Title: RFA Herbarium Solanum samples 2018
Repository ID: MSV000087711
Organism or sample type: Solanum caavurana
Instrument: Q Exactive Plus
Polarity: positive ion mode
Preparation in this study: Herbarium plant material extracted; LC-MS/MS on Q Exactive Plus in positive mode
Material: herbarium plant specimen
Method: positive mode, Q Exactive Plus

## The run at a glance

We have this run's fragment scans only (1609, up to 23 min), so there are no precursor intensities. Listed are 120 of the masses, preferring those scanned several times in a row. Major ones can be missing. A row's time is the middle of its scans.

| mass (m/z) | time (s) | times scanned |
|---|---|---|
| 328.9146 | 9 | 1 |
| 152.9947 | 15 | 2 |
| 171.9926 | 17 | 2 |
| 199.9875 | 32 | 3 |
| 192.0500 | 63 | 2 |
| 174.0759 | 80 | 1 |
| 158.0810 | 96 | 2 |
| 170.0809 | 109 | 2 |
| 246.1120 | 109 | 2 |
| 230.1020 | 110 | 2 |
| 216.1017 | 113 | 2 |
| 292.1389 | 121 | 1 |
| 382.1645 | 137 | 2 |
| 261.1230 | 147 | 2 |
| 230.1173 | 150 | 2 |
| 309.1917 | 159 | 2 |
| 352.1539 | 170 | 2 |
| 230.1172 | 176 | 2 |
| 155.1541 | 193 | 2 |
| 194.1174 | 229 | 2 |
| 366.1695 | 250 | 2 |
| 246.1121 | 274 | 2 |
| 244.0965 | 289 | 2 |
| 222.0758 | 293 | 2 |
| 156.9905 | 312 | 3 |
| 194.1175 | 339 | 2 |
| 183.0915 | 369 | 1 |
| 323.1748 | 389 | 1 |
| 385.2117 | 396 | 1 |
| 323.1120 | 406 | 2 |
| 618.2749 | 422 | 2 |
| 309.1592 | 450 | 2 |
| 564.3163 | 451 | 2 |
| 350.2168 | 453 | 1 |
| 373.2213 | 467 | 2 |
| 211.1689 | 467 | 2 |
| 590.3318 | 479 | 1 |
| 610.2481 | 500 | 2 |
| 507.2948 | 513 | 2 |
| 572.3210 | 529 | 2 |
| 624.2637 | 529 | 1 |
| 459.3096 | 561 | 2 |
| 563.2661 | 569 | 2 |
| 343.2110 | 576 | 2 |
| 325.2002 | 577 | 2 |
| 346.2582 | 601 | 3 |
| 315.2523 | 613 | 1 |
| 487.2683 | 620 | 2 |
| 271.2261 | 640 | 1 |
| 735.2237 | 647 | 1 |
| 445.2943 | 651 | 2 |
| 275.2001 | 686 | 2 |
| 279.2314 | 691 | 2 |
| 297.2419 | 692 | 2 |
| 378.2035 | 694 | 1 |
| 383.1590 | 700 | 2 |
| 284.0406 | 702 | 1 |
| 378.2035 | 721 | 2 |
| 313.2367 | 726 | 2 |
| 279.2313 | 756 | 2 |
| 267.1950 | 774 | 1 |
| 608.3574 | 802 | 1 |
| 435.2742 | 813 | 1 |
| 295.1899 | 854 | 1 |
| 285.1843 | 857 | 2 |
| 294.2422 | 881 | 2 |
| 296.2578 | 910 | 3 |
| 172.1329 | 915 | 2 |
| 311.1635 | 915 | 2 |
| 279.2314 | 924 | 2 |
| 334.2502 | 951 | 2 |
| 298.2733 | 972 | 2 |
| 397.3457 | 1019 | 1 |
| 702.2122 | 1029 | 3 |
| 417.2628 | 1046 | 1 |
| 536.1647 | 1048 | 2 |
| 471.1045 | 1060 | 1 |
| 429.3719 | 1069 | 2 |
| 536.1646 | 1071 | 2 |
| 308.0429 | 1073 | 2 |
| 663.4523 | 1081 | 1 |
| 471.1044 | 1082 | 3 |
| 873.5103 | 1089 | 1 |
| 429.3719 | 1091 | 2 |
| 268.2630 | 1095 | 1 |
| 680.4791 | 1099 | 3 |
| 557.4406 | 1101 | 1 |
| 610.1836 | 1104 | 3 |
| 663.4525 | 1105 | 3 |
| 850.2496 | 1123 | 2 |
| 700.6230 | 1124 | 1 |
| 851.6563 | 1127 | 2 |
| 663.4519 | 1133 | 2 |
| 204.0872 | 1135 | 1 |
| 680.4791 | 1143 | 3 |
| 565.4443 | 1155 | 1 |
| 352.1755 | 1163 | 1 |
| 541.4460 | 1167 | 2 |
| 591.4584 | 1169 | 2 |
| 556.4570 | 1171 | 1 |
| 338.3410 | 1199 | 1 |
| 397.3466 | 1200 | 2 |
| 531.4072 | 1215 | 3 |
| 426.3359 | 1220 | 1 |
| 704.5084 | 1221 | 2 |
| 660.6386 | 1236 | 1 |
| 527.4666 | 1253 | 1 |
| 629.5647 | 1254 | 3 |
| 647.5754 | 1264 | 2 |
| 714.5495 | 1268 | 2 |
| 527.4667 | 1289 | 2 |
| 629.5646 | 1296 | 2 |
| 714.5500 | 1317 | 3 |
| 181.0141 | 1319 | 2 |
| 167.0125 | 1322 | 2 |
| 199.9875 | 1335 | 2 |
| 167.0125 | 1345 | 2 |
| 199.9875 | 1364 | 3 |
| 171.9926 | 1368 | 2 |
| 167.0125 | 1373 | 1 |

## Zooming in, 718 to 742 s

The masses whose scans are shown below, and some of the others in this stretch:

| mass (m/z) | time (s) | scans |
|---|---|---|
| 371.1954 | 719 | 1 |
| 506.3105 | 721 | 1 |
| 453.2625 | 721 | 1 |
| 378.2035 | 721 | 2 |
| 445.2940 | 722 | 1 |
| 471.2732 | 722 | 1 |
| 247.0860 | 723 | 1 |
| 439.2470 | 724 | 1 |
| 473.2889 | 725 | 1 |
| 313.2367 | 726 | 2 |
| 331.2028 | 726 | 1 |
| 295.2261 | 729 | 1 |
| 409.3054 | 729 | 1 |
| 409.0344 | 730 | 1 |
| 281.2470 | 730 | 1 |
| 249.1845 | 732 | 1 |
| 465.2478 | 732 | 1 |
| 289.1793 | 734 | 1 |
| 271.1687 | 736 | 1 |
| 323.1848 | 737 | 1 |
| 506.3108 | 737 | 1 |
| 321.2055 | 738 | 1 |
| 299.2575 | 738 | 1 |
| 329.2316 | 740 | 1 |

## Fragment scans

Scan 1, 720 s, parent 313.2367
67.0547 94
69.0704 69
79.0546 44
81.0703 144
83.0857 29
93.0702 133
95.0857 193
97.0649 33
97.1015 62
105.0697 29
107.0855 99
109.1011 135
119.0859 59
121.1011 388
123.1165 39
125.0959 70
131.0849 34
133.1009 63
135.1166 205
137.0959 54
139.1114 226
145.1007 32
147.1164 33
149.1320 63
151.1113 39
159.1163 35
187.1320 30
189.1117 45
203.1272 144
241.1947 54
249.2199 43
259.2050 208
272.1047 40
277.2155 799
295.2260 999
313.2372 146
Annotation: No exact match. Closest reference: FA 18:2;O3 ([M+H-H2O]+ 311.2217), shifted by +2.0157 (+H2). 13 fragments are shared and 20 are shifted. That gives C18H33O4+. Likely change: two more hydrogens (a reduced form). The formula is firmer than the structure.
Peaks:
313.2372 C18H33O4+ precursor
295.2260 C18H31O3+ loss of H2O
277.2155 C18H29O2+ loss of 2 H2O
259.2050 C18H27O+ loss of 3 H2O
241.1947 C18H25+
159.1163 C12H15+
151.1113 C10H15O+
149.1320 C11H17+
147.1164 C11H15+
145.1007 C11H13+
139.1114 C9H15O+
137.0959 C9H13O+
135.1166 C10H15+
133.1009 C10H13+
131.0849 C10H11+
125.0959 C8H13O+
123.1165 C9H15+
121.1011 C9H13+
119.0859 C9H11+
109.1011 C8H13+
107.0855 C8H11+
105.0697 C8H9+
97.1015 C7H13+
97.0649 C6H9O+
95.0857 C7H11+
93.0702 C7H9+
83.0857 C6H11+
81.0703 C6H9+
79.0546 C6H7+
69.0704 C5H9+
67.0547 C5H7+

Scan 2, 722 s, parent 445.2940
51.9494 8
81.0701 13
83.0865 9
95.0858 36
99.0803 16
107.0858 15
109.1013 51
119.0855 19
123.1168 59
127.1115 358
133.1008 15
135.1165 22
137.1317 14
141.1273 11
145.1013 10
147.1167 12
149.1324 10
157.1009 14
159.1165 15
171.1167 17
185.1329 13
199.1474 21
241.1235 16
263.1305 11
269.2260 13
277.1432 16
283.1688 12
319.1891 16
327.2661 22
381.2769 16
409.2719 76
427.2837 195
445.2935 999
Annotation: Ion formula C27H41O5+; adduct and structure open.
Peaks:
445.2935 C27H41O5+ precursor
427.2837 C27H39O4+ loss of H2O
319.1891 C19H27O4+
277.1432 C16H21O4+
199.1474 C15H19+
171.1167 C13H15+
159.1165 C12H15+
135.1165 C10H15+
133.1008 C10H13+
127.1115 C8H15O+
123.1168 C9H15+
119.0855 C9H11+
109.1013 C8H13+
107.0858 C8H11+
99.0803 C6H11O+
95.0858 C7H11+

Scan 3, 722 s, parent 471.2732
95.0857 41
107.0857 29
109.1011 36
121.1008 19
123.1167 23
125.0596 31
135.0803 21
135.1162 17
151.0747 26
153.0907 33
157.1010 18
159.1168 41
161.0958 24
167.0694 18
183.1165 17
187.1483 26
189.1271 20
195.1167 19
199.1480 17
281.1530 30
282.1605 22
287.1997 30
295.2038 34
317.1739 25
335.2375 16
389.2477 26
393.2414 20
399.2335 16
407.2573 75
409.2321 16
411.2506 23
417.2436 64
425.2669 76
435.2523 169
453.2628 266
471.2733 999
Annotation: Ion formula C28H39O6+; adduct and structure open. Likely class: Steroids and steroid derivatives.
Peaks:
471.2733 C28H39O6+ precursor
453.2628 C28H37O5+ loss of H2O
435.2523 C28H35O4+ loss of 2 H2O
425.2669 C27H37O4+ loss of CH2O2
407.2573 C27H35O3+ loss of CH2O2 + H2O
393.2414 C26H33O3+ loss of C2H6O3
389.2477 C27H33O2+
335.2375 C24H31O+
317.1739 C19H25O4+
287.1997 C19H27O2+
281.1530 C19H21O2+
199.1480 C15H19+
195.1167 C15H15+
189.1271 C13H17O+
187.1483 C14H19+
183.1165 C14H15+
167.0694 C9H11O3+
161.0958 C11H13O+
159.1168 C12H15+
157.1010 C12H13+
153.0907 C9H13O2+
151.0747 C9H11O2+
135.1162 C10H15+
135.0803 C9H11O+
125.0596 C7H9O2+
123.1167 C9H15+
121.1008 C9H13+
109.1011 C8H13+
107.0857 C8H11+
95.0857 C7H11+

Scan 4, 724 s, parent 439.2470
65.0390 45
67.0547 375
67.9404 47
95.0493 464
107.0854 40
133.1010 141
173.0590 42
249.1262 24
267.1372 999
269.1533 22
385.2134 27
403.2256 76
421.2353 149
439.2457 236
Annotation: C27H35O5+; most likely C27H34O5 as [M+H]+. No structure assigned. Likely class: Steroids and steroid derivatives.
Chance of each structure for C27H34O5 [M+H]+:
CC1=C(CO)C(=O)OC(C(C)C2CCC3C4CC(=O)c5cccc(O)c5C4CCC23C)C1 (in silico): 0.20
not listed: 0.80
Peaks:
439.2457 C27H35O5+ precursor
403.2256 C27H31O3+ loss of 2 H2O
267.1372 C18H19O2+
173.0590 C11H9O2+
133.1010 C10H13+
107.0854 C8H11+
95.0493 C6H7O+
67.0547 C5H7+
65.0390 C5H5+

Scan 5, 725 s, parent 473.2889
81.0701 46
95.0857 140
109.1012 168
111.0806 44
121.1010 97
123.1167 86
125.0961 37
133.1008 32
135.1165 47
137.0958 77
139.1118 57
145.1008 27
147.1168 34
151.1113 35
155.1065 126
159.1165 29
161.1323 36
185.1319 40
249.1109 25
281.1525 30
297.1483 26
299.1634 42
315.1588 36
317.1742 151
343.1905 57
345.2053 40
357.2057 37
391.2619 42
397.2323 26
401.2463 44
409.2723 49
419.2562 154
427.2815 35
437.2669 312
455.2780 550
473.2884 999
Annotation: Ion formula C28H41O6+; adduct and structure open.
Peaks:
473.2884 C28H41O6+ precursor
455.2780 C28H39O5+ loss of H2O
437.2669 C28H37O4+ loss of 2 H2O
409.2723 C27H37O3+ loss of CH2O2 + H2O
401.2463 C28H33O2+
391.2619 C27H35O2+
357.2057 C22H29O4+
345.2053 C21H29O4+
343.1905 C21H27O4+
317.1742 C19H25O4+
315.1588 C19H23O4+
299.1634 C19H23O3+
297.1483 C19H21O3+
281.1525 C19H21O2+
249.1109 C14H17O4+
185.1319 C14H17+
161.1323 C12H17+
159.1165 C12H15+
155.1065 C9H15O2+
151.1113 C10H15O+
147.1168 C11H15+
145.1008 C11H13+
139.1118 C9H15O+
137.0958 C9H13O+
135.1165 C10H15+
133.1008 C10H13+
125.0961 C8H13O+
123.1167 C9H15+
121.1010 C9H13+
111.0806 C7H11O+
109.1012 C8H13+
95.0857 C7H11+
81.0701 C6H9+

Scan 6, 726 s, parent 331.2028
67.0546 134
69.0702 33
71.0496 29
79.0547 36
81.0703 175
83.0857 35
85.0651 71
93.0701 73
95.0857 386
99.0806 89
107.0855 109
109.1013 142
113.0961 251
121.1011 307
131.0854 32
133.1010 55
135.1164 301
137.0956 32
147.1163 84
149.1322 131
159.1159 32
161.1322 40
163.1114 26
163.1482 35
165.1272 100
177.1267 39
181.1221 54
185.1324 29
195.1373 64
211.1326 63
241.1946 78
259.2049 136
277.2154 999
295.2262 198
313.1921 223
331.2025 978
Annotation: Neutral losses: H2O to 313.1921, HCl to 295.2262. Small ions: 165.1272 C11H17O+, 149.1322 C11H17+, 147.1163 C11H15+, 135.1164 C10H15+, 133.1010 C10H13+, 121.1011 C9H13+, 113.0961 C7H13O+, 109.1013 C8H13+, 107.0855 C8H11+, 99.0806 C6H11O+, 95.0857 C7H11+, 93.0701 C7H9+, 85.0651 C5H9O+. Formula: undetermined. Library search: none.

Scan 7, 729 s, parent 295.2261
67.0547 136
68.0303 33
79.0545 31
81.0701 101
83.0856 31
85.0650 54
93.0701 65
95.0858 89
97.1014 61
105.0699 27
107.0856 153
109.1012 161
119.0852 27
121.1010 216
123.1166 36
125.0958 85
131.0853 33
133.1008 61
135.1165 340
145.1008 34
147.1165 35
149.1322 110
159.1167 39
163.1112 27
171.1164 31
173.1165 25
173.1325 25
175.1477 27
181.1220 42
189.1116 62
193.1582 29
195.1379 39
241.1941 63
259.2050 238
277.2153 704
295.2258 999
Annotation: Ion formula C18H31O3+; adduct and structure open.
Peaks:
295.2258 C18H31O3+ precursor
277.2153 C18H29O2+ loss of H2O
259.2050 C18H27O+ loss of 2 H2O
241.1941 C18H25+ loss of 3 H2O
195.1379 C12H19O2+
193.1582 C13H21O+
181.1220 C11H17O2+
159.1167 C12H15+
149.1322 C11H17+
147.1165 C11H15+
145.1008 C11H13+
135.1165 C10H15+
133.1008 C10H13+
131.0853 C10H11+
125.0958 C8H13O+
123.1166 C9H15+
121.1010 C9H13+
109.1012 C8H13+
107.0856 C8H11+
97.1014 C7H13+
95.0858 C7H11+
93.0701 C7H9+
85.0650 C5H9O+
83.0856 C6H11+
81.0701 C6H9+
79.0545 C6H7+
67.0547 C5H7+

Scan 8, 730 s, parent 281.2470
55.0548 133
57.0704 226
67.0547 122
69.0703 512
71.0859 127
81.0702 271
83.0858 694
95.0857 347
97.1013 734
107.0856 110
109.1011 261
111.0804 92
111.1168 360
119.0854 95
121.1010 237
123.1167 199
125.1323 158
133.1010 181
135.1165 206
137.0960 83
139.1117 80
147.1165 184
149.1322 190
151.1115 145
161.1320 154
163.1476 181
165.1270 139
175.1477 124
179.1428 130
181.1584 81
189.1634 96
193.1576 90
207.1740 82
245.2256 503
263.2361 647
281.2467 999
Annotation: Ion formula C18H33O2+; adduct and structure open. Likely class: Fatty Acyls.
Peaks:
281.2467 C18H33O2+ precursor
263.2361 C18H31O+ loss of H2O
245.2256 C18H29+ loss of 2 H2O
207.1740 C14H23O+ loss of C4H10O
193.1576 C13H21O+ loss of C5H12O
181.1584 C12H21O+
179.1428 C12H19O+
165.1270 C11H17O+
163.1476 C12H19+
151.1115 C10H15O+
149.1322 C11H17+
147.1165 C11H15+
139.1117 C9H15O+
137.0960 C9H13O+
135.1165 C10H15+
133.1010 C10H13+
125.1323 C9H17+
123.1167 C9H15+
121.1010 C9H13+
119.0854 C9H11+
111.1168 C8H15+
111.0804 C7H11O+
109.1011 C8H13+
107.0856 C8H11+
97.1013 C7H13+
95.0857 C7H11+
83.0858 C6H11+
81.0702 C6H9+
71.0859 C5H11+
69.0703 C5H9+
67.0547 C5H7+
57.0704 C4H9+
55.0548 C4H7+

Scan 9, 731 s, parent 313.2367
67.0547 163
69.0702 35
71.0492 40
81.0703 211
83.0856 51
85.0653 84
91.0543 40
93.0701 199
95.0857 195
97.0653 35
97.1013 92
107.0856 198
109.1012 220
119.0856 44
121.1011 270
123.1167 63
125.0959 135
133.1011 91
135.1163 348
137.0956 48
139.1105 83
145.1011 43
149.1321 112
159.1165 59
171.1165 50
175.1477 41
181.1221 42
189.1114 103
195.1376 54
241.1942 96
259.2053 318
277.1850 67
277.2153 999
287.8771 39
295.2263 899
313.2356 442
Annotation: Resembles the [M+H-H2O]+ spectrum of FA 18:2;O3 (m/z 311.2217); the precursor differs by +H2. 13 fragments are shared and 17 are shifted. That gives C18H33O4+. Suggests two more hydrogens (a reduced form). The link is tentative.
Peaks:
313.2356 C18H33O4+ precursor
295.2263 C18H31O3+ loss of H2O
277.2153 C18H29O2+ loss of 2 H2O
259.2053 C18H27O+ loss of 3 H2O
241.1942 C18H25+
195.1376 C12H19O2+
171.1165 C13H15+
159.1165 C12H15+
149.1321 C11H17+
145.1011 C11H13+
137.0956 C9H13O+
135.1163 C10H15+
133.1011 C10H13+
125.0959 C8H13O+
123.1167 C9H15+
121.1011 C9H13+
119.0856 C9H11+
109.1012 C8H13+
107.0856 C8H11+
97.1013 C7H13+
97.0653 C6H9O+
95.0857 C7H11+
93.0701 C7H9+
91.0543 C7H7+
85.0653 C5H9O+
83.0856 C6H11+
81.0703 C6H9+
69.0702 C5H9+
67.0547 C5H7+

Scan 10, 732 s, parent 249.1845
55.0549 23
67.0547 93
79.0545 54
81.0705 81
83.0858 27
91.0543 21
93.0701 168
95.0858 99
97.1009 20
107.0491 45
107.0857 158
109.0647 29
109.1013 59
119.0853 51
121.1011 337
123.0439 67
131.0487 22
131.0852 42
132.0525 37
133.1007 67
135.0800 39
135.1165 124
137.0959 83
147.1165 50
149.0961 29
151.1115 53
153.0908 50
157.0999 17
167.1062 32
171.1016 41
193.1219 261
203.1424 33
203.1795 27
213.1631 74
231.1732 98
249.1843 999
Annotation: Ion formula C16H25O2+; adduct and structure open.
Peaks:
249.1843 C16H25O2+ precursor
231.1732 C16H23O+ loss of H2O
213.1631 C16H21+ loss of 2 H2O
203.1795 C15H23+ loss of CH2O2
203.1424 C14H19O+ loss of C2H6O
193.1219 C12H17O2+ loss of C4H8
167.1062 C10H15O2+ loss of C6H10
153.0908 C9H13O2+ loss of C7H12
151.1115 C10H15O+ loss of C6H10O
149.0961 C10H13O+
147.1165 C11H15+
137.0959 C9H13O+
135.1165 C10H15+
135.0800 C9H11O+
133.1007 C10H13+
131.0852 C10H11+
131.0487 C9H7O+
123.0439 C7H7O2+
121.1011 C9H13+
119.0853 C9H11+
109.1013 C8H13+
109.0647 C7H9O+
107.0857 C8H11+
107.0491 C7H7O+
97.1009 C7H13+
95.0858 C7H11+
93.0701 C7H9+
91.0543 C7H7+
83.0858 C6H11+
81.0705 C6H9+
79.0545 C6H7+
67.0547 C5H7+
55.0549 C4H7+

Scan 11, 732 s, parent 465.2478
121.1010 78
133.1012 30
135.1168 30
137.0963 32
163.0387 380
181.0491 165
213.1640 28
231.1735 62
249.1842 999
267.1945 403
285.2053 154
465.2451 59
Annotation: Tentative composition C25H37O8+.
Peaks:
465.2451 C25H37O8+ precursor
285.2053 C16H29O4+
267.1945 C16H27O3+
249.1842 C16H25O2+
231.1735 C16H23O+
181.0491 C9H9O4+
163.0387 C9H7O3+
121.1010 C9H13+

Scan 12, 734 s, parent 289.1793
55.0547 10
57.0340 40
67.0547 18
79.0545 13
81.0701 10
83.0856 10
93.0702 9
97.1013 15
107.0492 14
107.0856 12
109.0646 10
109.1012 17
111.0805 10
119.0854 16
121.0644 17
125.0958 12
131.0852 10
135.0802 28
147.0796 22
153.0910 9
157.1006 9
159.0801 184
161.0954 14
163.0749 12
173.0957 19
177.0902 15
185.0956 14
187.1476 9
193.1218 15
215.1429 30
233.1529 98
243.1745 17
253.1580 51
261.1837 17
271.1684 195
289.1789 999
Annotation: Ion formula C18H25O3+; adduct and structure open.
Peaks:
289.1789 C18H25O3+ precursor
271.1684 C18H23O2+ loss of H2O
261.1837 C17H25O2+ loss of CO
253.1580 C18H21O+ loss of 2 H2O
243.1745 C17H23O+ loss of CH2O2
233.1529 C15H21O2+ loss of C3H4O
215.1429 C15H19O+ loss of C3H6O2
193.1218 C12H17O2+ loss of C6H8O
187.1476 C14H19+
185.0956 C13H13O+
177.0902 C11H13O2+
173.0957 C12H13O+
163.0749 C10H11O2+
161.0954 C11H13O+
159.0801 C11H11O+
157.1006 C12H13+
153.0910 C9H13O2+
147.0796 C10H11O+
135.0802 C9H11O+
131.0852 C10H11+
125.0958 C8H13O+
121.0644 C8H9O+
119.0854 C9H11+
111.0805 C7H11O+
109.1012 C8H13+
109.0646 C7H9O+
107.0856 C8H11+
107.0492 C7H7O+
97.1013 C7H13+
93.0702 C7H9+
83.0856 C6H11+
81.0701 C6H9+
79.0545 C6H7+
67.0547 C5H7+
57.0340 C3H5O+
55.0547 C4H7+

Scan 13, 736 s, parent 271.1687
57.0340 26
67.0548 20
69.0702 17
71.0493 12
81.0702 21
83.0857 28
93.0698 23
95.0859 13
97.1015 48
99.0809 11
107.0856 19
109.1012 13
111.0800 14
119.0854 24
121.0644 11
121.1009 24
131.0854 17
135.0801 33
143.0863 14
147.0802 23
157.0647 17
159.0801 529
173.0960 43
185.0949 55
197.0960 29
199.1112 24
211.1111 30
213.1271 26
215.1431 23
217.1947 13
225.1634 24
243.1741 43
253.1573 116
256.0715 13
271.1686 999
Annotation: Ion formula C18H23O2+; adduct and structure open.
Peaks:
271.1686 C18H23O2+ precursor
243.1741 C17H23O+ loss of CO
225.1634 C17H21+ loss of CH2O2
215.1431 C15H19O+ loss of C3H4O
213.1271 C15H17O+ loss of C3H6O
211.1111 C15H15O+ loss of C3H8O
199.1112 C14H15O+ loss of C4H8O
197.0960 C14H13O+ loss of C4H10O
185.0949 C13H13O+ loss of C5H10O
173.0960 C12H13O+ loss of C6H10O
159.0801 C11H11O+
147.0802 C10H11O+
135.0801 C9H11O+
121.1009 C9H13+
119.0854 C9H11+
97.1015 C7H13+
93.0698 C7H9+
83.0857 C6H11+
81.0702 C6H9+
57.0340 C3H5O+

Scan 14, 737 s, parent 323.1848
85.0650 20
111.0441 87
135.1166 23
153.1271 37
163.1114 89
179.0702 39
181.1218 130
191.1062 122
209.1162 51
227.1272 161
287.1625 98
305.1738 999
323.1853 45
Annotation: C18H27O5+; most likely C18H26O5 as [M+H]+. No structure assigned.
Peaks:
323.1853 C18H27O5+ precursor
305.1738 C18H25O4+ loss of H2O
227.1272 C12H19O4+ loss of C6H8O
209.1162 C12H17O3+
191.1062 C12H15O2+
181.1218 C11H17O2+
163.1114 C11H15O+
111.0441 C6H7O2+

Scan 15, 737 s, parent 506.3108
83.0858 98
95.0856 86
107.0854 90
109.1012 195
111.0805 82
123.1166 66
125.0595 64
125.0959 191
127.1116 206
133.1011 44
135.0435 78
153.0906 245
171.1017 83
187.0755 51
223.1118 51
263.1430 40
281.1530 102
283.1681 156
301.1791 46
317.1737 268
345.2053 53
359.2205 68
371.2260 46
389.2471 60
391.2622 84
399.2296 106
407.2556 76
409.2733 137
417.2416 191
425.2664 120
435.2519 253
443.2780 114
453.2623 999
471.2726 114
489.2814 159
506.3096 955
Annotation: C28H44NO7+; most likely C28H40O7 as [M+NH4]+. No structure assigned. Likely class: Steroids and steroid derivatives.
Peaks:
506.3096 C28H44NO7+ precursor
471.2726 C28H39O6+ loss of H2O + NH3
453.2623 C28H37O5+ loss of 2 H2O + NH3
443.2780 C27H39O5+ loss of CH5NO2
435.2519 C28H35O4+
417.2416 C28H33O3+
409.2733 C27H37O3+
391.2622 C27H35O2+
389.2471 C27H33O2+
359.2205 C22H31O4+
345.2053 C21H29O4+
317.1737 C19H25O4+
301.1791 C19H25O3+
283.1681 C19H23O2+
263.1430 C19H19O+
223.1118 C16H15O+
187.0755 C12H11O2+
171.1017 C9H15O3+
153.0906 C9H13O2+
135.0435 C8H7O2+
133.1011 C10H13+
127.1116 C8H15O+
125.0959 C8H13O+
125.0595 C7H9O2+
123.1166 C9H15+
111.0805 C7H11O+
109.1012 C8H13+
107.0854 C8H11+
95.0856 C7H11+
83.0858 C6H11+

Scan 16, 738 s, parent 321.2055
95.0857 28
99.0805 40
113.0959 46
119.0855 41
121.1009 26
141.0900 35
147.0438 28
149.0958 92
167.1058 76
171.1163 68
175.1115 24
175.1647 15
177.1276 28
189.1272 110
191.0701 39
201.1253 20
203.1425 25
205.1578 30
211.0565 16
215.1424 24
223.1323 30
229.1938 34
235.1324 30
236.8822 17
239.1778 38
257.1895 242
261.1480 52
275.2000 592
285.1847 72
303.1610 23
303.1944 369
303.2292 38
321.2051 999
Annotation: C19H29O4+; most likely C19H28O4 as [M+H]+. No structure assigned.
Peaks:
321.2051 C19H29O4+ precursor
303.1944 C19H27O3+ loss of H2O
285.1847 C19H25O2+ loss of 2 H2O
275.2000 C18H27O2+ loss of CH2O2
261.1480 C16H21O3+ loss of C3H8O
257.1895 C18H25O+ loss of CH2O2 + H2O
235.1324 C14H19O3+ loss of C5H10O
229.1938 C17H25+ loss of C2H4O4
223.1323 C13H19O3+ loss of C6H10O
215.1424 C15H19O+
205.1578 C14H21O+
203.1425 C14H19O+
191.0701 C11H11O3+
189.1272 C13H17O+
177.1276 C12H17O+
175.1115 C12H15O+
171.1163 C13H15+
167.1058 C10H15O2+
149.0958 C10H13O+
147.0438 C9H7O2+
141.0900 C8H13O2+
121.1009 C9H13+
119.0855 C9H11+
113.0959 C7H13O+
99.0805 C6H11O+
95.0857 C7H11+

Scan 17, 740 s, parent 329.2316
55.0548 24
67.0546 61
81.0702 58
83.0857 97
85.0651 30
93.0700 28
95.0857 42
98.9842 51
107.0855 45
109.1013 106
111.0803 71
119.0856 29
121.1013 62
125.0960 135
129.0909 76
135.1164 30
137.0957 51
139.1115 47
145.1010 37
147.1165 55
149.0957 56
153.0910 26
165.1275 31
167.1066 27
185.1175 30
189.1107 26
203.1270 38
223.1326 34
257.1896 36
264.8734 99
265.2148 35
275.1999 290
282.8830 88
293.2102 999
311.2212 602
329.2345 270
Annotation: Ion formula C18H33O5+; adduct and structure open. Likely class: Fatty Acyls.
Peaks:
329.2345 C18H33O5+ precursor
311.2212 C18H31O4+ loss of H2O
293.2102 C18H29O3+ loss of 2 H2O
275.1999 C18H27O2+ loss of 3 H2O
149.0957 C10H13O+
147.1165 C11H15+
139.1115 C9H15O+
137.0957 C9H13O+
129.0909 C7H13O2+
125.0960 C8H13O+
121.1013 C9H13+
111.0803 C7H11O+
109.1013 C8H13+
107.0855 C8H11+
95.0857 C7H11+
83.0857 C6H11+
81.0702 C6H9+
67.0546 C5H7+

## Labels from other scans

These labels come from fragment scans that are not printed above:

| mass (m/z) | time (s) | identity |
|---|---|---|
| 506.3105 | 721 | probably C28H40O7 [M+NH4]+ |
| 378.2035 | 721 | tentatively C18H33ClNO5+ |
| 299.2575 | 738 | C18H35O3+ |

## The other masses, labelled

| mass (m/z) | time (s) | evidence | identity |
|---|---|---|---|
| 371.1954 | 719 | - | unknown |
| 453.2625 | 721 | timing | probably [M+H-2H2O]+ of the molecule that gives 506.3105 (C28H40O7) |
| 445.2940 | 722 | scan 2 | C27H41O5+ |
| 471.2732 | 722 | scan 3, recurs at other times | C28H39O6+ (perhaps background, or a peak's tail) |
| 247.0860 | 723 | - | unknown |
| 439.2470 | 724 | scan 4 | probably C27H34O5 [M+H]+ |
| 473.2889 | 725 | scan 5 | C28H41O6+ |
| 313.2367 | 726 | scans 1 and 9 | C18H33O4+ |
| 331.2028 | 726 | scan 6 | unknown |
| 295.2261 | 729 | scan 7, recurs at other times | C18H31O3+ (perhaps background, or a peak's tail) |
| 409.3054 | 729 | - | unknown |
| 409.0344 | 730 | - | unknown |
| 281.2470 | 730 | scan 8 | C18H33O2+ |
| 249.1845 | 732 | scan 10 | C16H25O2+ |
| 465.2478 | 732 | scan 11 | tentatively C25H37O8+ |
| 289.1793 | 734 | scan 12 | C18H25O3+ |
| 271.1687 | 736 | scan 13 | C18H23O2+ |
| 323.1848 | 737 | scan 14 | probably C18H26O5 [M+H]+ |
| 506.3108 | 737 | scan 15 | probably C28H40O7 [M+NH4]+ |
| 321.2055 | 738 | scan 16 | probably C19H28O4 [M+H]+ |
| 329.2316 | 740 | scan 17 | C18H33O5+ |

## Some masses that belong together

- At 721 s, 2 masses probably come from one molecule, C28H40O7: 506.3105 [M+NH4]+ and 453.2625 [M+H-2H2O]+.